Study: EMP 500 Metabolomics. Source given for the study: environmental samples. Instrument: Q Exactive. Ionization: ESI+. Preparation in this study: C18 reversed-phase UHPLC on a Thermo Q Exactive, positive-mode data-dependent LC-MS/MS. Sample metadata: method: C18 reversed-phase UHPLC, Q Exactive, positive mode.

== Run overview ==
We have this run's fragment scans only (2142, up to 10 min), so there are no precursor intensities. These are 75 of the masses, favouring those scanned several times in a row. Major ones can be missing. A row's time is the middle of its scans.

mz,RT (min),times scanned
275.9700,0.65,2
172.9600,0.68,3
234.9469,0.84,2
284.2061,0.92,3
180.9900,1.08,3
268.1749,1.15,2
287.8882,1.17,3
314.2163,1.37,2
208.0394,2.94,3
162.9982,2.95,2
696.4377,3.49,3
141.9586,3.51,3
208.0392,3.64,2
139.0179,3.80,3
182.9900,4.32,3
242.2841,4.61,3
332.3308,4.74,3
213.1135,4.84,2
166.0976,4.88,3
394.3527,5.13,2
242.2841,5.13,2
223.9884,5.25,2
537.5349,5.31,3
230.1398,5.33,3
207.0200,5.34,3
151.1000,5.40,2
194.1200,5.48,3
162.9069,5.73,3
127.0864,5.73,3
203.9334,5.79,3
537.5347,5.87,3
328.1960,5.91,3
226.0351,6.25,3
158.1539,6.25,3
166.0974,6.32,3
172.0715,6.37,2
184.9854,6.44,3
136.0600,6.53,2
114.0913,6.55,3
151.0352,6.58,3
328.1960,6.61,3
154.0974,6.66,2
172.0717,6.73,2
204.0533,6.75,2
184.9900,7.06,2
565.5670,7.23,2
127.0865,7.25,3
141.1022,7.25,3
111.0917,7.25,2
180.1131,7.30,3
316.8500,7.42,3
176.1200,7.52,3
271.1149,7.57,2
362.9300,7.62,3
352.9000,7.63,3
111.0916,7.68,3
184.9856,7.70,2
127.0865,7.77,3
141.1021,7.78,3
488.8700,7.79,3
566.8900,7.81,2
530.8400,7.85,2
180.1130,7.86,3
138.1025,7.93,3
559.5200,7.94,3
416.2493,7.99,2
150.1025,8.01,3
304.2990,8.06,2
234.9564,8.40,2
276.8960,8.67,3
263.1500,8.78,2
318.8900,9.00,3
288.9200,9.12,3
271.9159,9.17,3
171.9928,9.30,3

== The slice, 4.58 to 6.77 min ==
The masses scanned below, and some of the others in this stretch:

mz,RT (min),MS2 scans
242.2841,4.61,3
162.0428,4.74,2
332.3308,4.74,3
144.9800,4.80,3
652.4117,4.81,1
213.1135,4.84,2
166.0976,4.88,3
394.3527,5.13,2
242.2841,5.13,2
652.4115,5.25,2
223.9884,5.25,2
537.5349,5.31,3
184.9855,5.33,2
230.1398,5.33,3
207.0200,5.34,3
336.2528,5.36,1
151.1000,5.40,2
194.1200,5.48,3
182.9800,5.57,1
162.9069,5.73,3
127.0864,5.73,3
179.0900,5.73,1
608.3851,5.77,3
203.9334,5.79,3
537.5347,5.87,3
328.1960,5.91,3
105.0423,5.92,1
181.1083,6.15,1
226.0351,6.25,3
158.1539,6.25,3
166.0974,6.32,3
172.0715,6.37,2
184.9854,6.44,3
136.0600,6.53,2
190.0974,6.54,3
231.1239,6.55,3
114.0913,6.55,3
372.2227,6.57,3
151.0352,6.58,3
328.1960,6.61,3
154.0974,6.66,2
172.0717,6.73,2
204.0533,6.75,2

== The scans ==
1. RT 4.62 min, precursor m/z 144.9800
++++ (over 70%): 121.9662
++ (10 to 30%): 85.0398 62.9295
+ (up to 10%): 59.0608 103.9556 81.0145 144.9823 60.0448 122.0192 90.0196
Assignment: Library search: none. No confident formula.

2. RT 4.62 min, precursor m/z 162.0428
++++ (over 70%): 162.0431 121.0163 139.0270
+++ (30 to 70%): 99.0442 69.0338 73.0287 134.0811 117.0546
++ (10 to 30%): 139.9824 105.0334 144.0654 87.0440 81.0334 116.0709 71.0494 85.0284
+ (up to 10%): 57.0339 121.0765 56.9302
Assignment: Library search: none. No confident formula. Low-mass fragments fit 99.0442 C5H7O2+, 87.0440 C4H7O2+, 85.0284 C4H5O2+, 81.0334 C5H5O+, 71.0494 C4H7O+, 69.0338 C4H5O+, 57.0339 C3H5O+.

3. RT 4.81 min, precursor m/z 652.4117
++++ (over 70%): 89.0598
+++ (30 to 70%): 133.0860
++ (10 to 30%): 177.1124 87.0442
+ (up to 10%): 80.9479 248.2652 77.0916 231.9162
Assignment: Likely HO-PEG14-OH, OCCOCCOCCOCCOCCOCCOCCOCCOCCOCCOCCOCCOCCOCCO (C28H58O15, [M+NH4]+). (p = 0.85). Likely class: Organooxygen compounds.
Annotated peaks:
- 177.1124: C8H17O4+ (*CCOCCOCCOCCO)
- 89.0598: C4H9O2+ (*CCOCCO)
- 87.0442: C4H7O2+
Chance of each structure for C28H58O15 [M+NH4]+:
- HO-PEG14-OH, OCCOCCOCCOCCOCCOCCOCCOCCOCCOCCOCCOCCOCCOCCO, p=85%
- not listed, p=15%

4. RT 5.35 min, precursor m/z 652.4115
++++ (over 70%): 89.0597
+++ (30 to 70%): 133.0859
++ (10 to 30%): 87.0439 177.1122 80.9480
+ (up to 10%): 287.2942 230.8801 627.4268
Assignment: Likely HO-PEG14-OH, OCCOCCOCCOCCOCCOCCOCCOCCOCCOCCOCCOCCOCCOCCO (C28H58O15, [M+NH4]+). (p = 0.85). Likely class: Organooxygen compounds.
Annotated peaks:
- 177.1122: C8H17O4+ (*CCOCCOCCOCCO)
- 89.0597: C4H9O2+ (*CCOCCO)
- 87.0439: C4H7O2+
Chance of each structure for C28H58O15 [M+NH4]+:
- HO-PEG14-OH, OCCOCCOCCOCCOCCOCCOCCOCCOCCOCCOCCOCCOCCOCCO, p=85%
- not listed, p=15%

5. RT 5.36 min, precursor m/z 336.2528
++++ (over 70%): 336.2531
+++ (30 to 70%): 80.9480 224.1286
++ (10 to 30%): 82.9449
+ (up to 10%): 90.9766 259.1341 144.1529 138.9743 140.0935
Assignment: Ion formula probably C20H34NO3+. This scan alone may not settle the call.

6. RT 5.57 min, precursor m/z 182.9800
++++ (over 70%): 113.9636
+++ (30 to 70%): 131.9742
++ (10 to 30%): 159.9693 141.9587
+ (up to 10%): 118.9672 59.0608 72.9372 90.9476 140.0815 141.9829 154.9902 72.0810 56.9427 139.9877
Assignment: Reads as inorganic or metal-containing ion. (p = 0.80)

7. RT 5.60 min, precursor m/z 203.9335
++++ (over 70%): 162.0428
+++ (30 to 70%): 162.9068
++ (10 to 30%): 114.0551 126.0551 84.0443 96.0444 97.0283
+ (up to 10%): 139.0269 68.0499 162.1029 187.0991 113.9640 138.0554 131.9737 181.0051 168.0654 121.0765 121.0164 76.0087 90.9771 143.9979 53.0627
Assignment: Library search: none. No confident formula.

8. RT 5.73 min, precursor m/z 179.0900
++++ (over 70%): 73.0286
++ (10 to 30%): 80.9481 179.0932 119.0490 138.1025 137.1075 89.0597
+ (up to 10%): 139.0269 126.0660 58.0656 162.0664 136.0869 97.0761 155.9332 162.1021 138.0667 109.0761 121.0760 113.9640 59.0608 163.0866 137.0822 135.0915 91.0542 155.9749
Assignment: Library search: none. No confident formula. Low-mass fragments fit 126.0660 C5H8N3O+, 89.0597 C4H9O2+, 73.0286 C3H5O2+, 58.0656 C3H8N+.

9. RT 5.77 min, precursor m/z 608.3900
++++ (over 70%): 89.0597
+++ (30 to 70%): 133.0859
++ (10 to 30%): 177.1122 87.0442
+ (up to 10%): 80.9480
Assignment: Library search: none. No confident formula. Low-mass fragments fit 89.0597 C4H9O2+, 87.0442 C4H7O2+.

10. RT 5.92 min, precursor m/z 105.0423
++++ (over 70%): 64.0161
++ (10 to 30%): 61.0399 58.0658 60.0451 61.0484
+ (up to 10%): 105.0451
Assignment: Ion formula probably C4H6N2Na+. This scan alone may not settle the call. (p = 0.71).
Annotated peaks:
- 64.0161: C2H3NNa+ loss of C2H3N

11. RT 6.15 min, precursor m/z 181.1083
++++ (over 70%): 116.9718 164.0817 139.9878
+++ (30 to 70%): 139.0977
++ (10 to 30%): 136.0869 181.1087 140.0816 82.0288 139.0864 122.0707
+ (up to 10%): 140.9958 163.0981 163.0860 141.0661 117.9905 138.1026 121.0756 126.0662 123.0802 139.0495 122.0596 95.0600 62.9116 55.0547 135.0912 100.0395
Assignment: Ion C8H13N4O+, likely [M+H]+ of C8H12N4O; structure open. (p = 0.72).
Annotated peaks:
- 181.1087: precursor
- 164.0817: C8H10N3O+ loss of NH3
- 163.0981: C8H11N4+ loss of H2O
- 140.0816: C6H10N3O+ loss of C2H3N
- 139.0977: C6H11N4+ loss of C2H2O
- 139.0864: C7H11N2O+ loss of CH2N2
- 138.1026: C7H12N3+ loss of HNCO
- 136.0869: C7H10N3+ loss of CH3NO
- 126.0662: C5H8N3O+ loss of C3H5N
- 122.0707: C6H8N3+ loss of C2H5NO
- 122.0596: C7H8NO+ loss of CH5N3
- 121.0756: C7H9N2+ loss of CH4N2O
- 82.0288: C4H4NO+ loss of C4H9N3

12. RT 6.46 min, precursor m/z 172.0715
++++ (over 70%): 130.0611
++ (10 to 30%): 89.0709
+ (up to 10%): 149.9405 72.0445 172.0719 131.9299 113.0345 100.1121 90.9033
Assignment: Ion C6H10N3O3+, likely [M+H]+ of C6H9N3O3; structure open. (p = 0.90).
Annotated peaks:
- 172.0719: precursor
- 130.0611: C4H8N3O2+ loss of C2H2O
- 89.0709: C3H9N2O+ loss of C3HNO2
- 72.0445: C3H6NO+
Chance of each structure for C6H9N3O3 [M+H]+:
- 1-[2-(nitromethylidene)imidazolidin-1-yl]ethanone, CC(=O)N1CCNC1=C[N+](=O)[O-], p=11%
- not listed, p=89%

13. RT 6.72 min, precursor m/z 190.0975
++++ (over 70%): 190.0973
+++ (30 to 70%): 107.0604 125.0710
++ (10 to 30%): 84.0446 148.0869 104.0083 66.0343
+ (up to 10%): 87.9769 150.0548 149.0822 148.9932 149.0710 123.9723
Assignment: Composition C10H12N3O+; not identified further. (p = 0.99).
Annotated peaks:
- 190.0973: precursor
- 148.0869: C8H10N3+ loss of C2H2O
- 125.0710: C6H9N2O+ loss of C4H3N
- 107.0604: C6H7N2+ loss of C4H5NO
- 84.0446: C4H6NO+
- 66.0343: C4H4N+

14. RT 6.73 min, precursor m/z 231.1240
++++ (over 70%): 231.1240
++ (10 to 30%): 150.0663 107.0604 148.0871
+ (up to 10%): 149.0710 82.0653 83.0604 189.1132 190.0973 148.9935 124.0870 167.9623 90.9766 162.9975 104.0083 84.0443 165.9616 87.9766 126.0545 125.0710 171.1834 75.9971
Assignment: Ion C12H15N4O+, likely [M+H]+ of C12H14N4O; structure open. (p = 0.93).
Annotated peaks:
- 231.1240: precursor
- 190.0973: C10H12N3O+ loss of C2H3N
- 189.1132: C10H13N4+ loss of C2H2O
- 150.0663: C7H8N3O+ loss of C5H7N
- 149.0710: C8H9N2O+ loss of C4H6N2
- 148.0871: C8H10N3+ loss of C4H5NO
- 125.0710: C6H9N2O+
- 124.0870: C6H10N3+
- 107.0604: C6H7N2+
- 84.0443: C4H6NO+
- 83.0604: C4H7N2+
- 82.0653: C5H8N+
Chance of each structure for C12H14N4O [M+H]+:
- Cc1cc(-n2c(C)nc(C)cc2=O)nc(C)n1 (in silico), p=6%
- Cc1cc(N2N=C(C3CC3)CC2=O)nc(C)n1, p=4%
- not listed, p=90%

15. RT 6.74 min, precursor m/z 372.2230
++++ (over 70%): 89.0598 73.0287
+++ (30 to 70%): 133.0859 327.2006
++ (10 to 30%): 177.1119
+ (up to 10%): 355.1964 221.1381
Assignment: Ion C15H34NO9+, likely [M+NH4]+ of C15H30O9; structure open. (p = 0.99). Likely class: Carboxylic acids and derivatives.
Annotated peaks:
- 355.1964: C15H31O9+ loss of NH3
- 327.2006: C14H31O8+ loss of CH3NO
- 177.1119: C8H17O4+
- 89.0598: C4H9O2+
- 73.0287: C3H5O2+
Chance of each structure for C15H30O9 [M+NH4]+:
- O=COCCOCCOCCOCCOCCOCCOCCO (in silico), p=22%
- O=C(O)CCOCCOCCOCCOCCOCCOCCO, p=5%
- not listed, p=73%

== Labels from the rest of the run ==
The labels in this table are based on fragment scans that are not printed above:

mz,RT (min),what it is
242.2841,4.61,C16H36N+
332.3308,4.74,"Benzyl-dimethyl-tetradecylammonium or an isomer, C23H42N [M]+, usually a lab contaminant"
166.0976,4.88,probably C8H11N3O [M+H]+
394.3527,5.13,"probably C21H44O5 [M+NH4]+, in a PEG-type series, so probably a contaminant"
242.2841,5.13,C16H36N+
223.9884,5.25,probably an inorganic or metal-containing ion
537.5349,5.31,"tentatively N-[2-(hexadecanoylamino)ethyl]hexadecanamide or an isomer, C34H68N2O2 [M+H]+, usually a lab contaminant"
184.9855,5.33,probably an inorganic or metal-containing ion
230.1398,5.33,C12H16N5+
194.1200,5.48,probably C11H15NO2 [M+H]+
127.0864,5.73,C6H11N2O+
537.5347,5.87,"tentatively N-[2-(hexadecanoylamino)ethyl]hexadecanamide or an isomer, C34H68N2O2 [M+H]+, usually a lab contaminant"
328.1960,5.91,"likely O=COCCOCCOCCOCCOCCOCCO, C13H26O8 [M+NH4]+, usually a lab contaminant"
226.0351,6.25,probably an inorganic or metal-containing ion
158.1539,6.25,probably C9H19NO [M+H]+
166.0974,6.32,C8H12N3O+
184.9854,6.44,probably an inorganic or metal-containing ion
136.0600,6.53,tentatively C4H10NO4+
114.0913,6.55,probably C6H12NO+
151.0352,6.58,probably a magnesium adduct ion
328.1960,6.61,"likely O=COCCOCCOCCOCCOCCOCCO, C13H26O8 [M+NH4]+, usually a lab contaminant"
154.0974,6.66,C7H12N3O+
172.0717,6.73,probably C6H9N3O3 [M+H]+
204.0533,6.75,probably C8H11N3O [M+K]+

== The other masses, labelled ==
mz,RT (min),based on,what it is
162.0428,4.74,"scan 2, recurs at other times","unknown (perhaps background, or a peak's tail)"
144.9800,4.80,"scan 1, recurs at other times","unknown (perhaps background, or a peak's tail)"
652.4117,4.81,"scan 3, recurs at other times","likely HO-PEG14-OH, C28H58O15 [M+NH4]+, usually a lab contaminant (perhaps background, or a peak's tail)"
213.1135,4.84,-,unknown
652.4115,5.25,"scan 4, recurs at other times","likely HO-PEG14-OH, C28H58O15 [M+NH4]+, usually a lab contaminant (perhaps background, or a peak's tail)"
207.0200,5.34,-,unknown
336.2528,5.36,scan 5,tentatively C20H34NO3+
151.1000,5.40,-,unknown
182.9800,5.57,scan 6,probably an inorganic or metal-containing ion
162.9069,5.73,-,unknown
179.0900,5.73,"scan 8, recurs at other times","unknown (perhaps background, or a peak's tail)"
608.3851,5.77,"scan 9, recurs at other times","unknown (perhaps background, or a peak's tail)"
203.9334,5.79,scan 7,unknown
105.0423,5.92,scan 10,tentatively C4H6N2Na+
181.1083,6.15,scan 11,probably C8H12N4O [M+H]+
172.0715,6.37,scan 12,probably C6H9N3O3 [M+H]+
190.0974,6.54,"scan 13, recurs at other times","C10H12N3O+ (perhaps background, or a peak's tail)"
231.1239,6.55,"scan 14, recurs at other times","probably C12H14N4O [M+H]+ (perhaps background, or a peak's tail)"
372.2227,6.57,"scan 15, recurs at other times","probably C15H30O9 [M+NH4]+ (perhaps background, or a peak's tail)"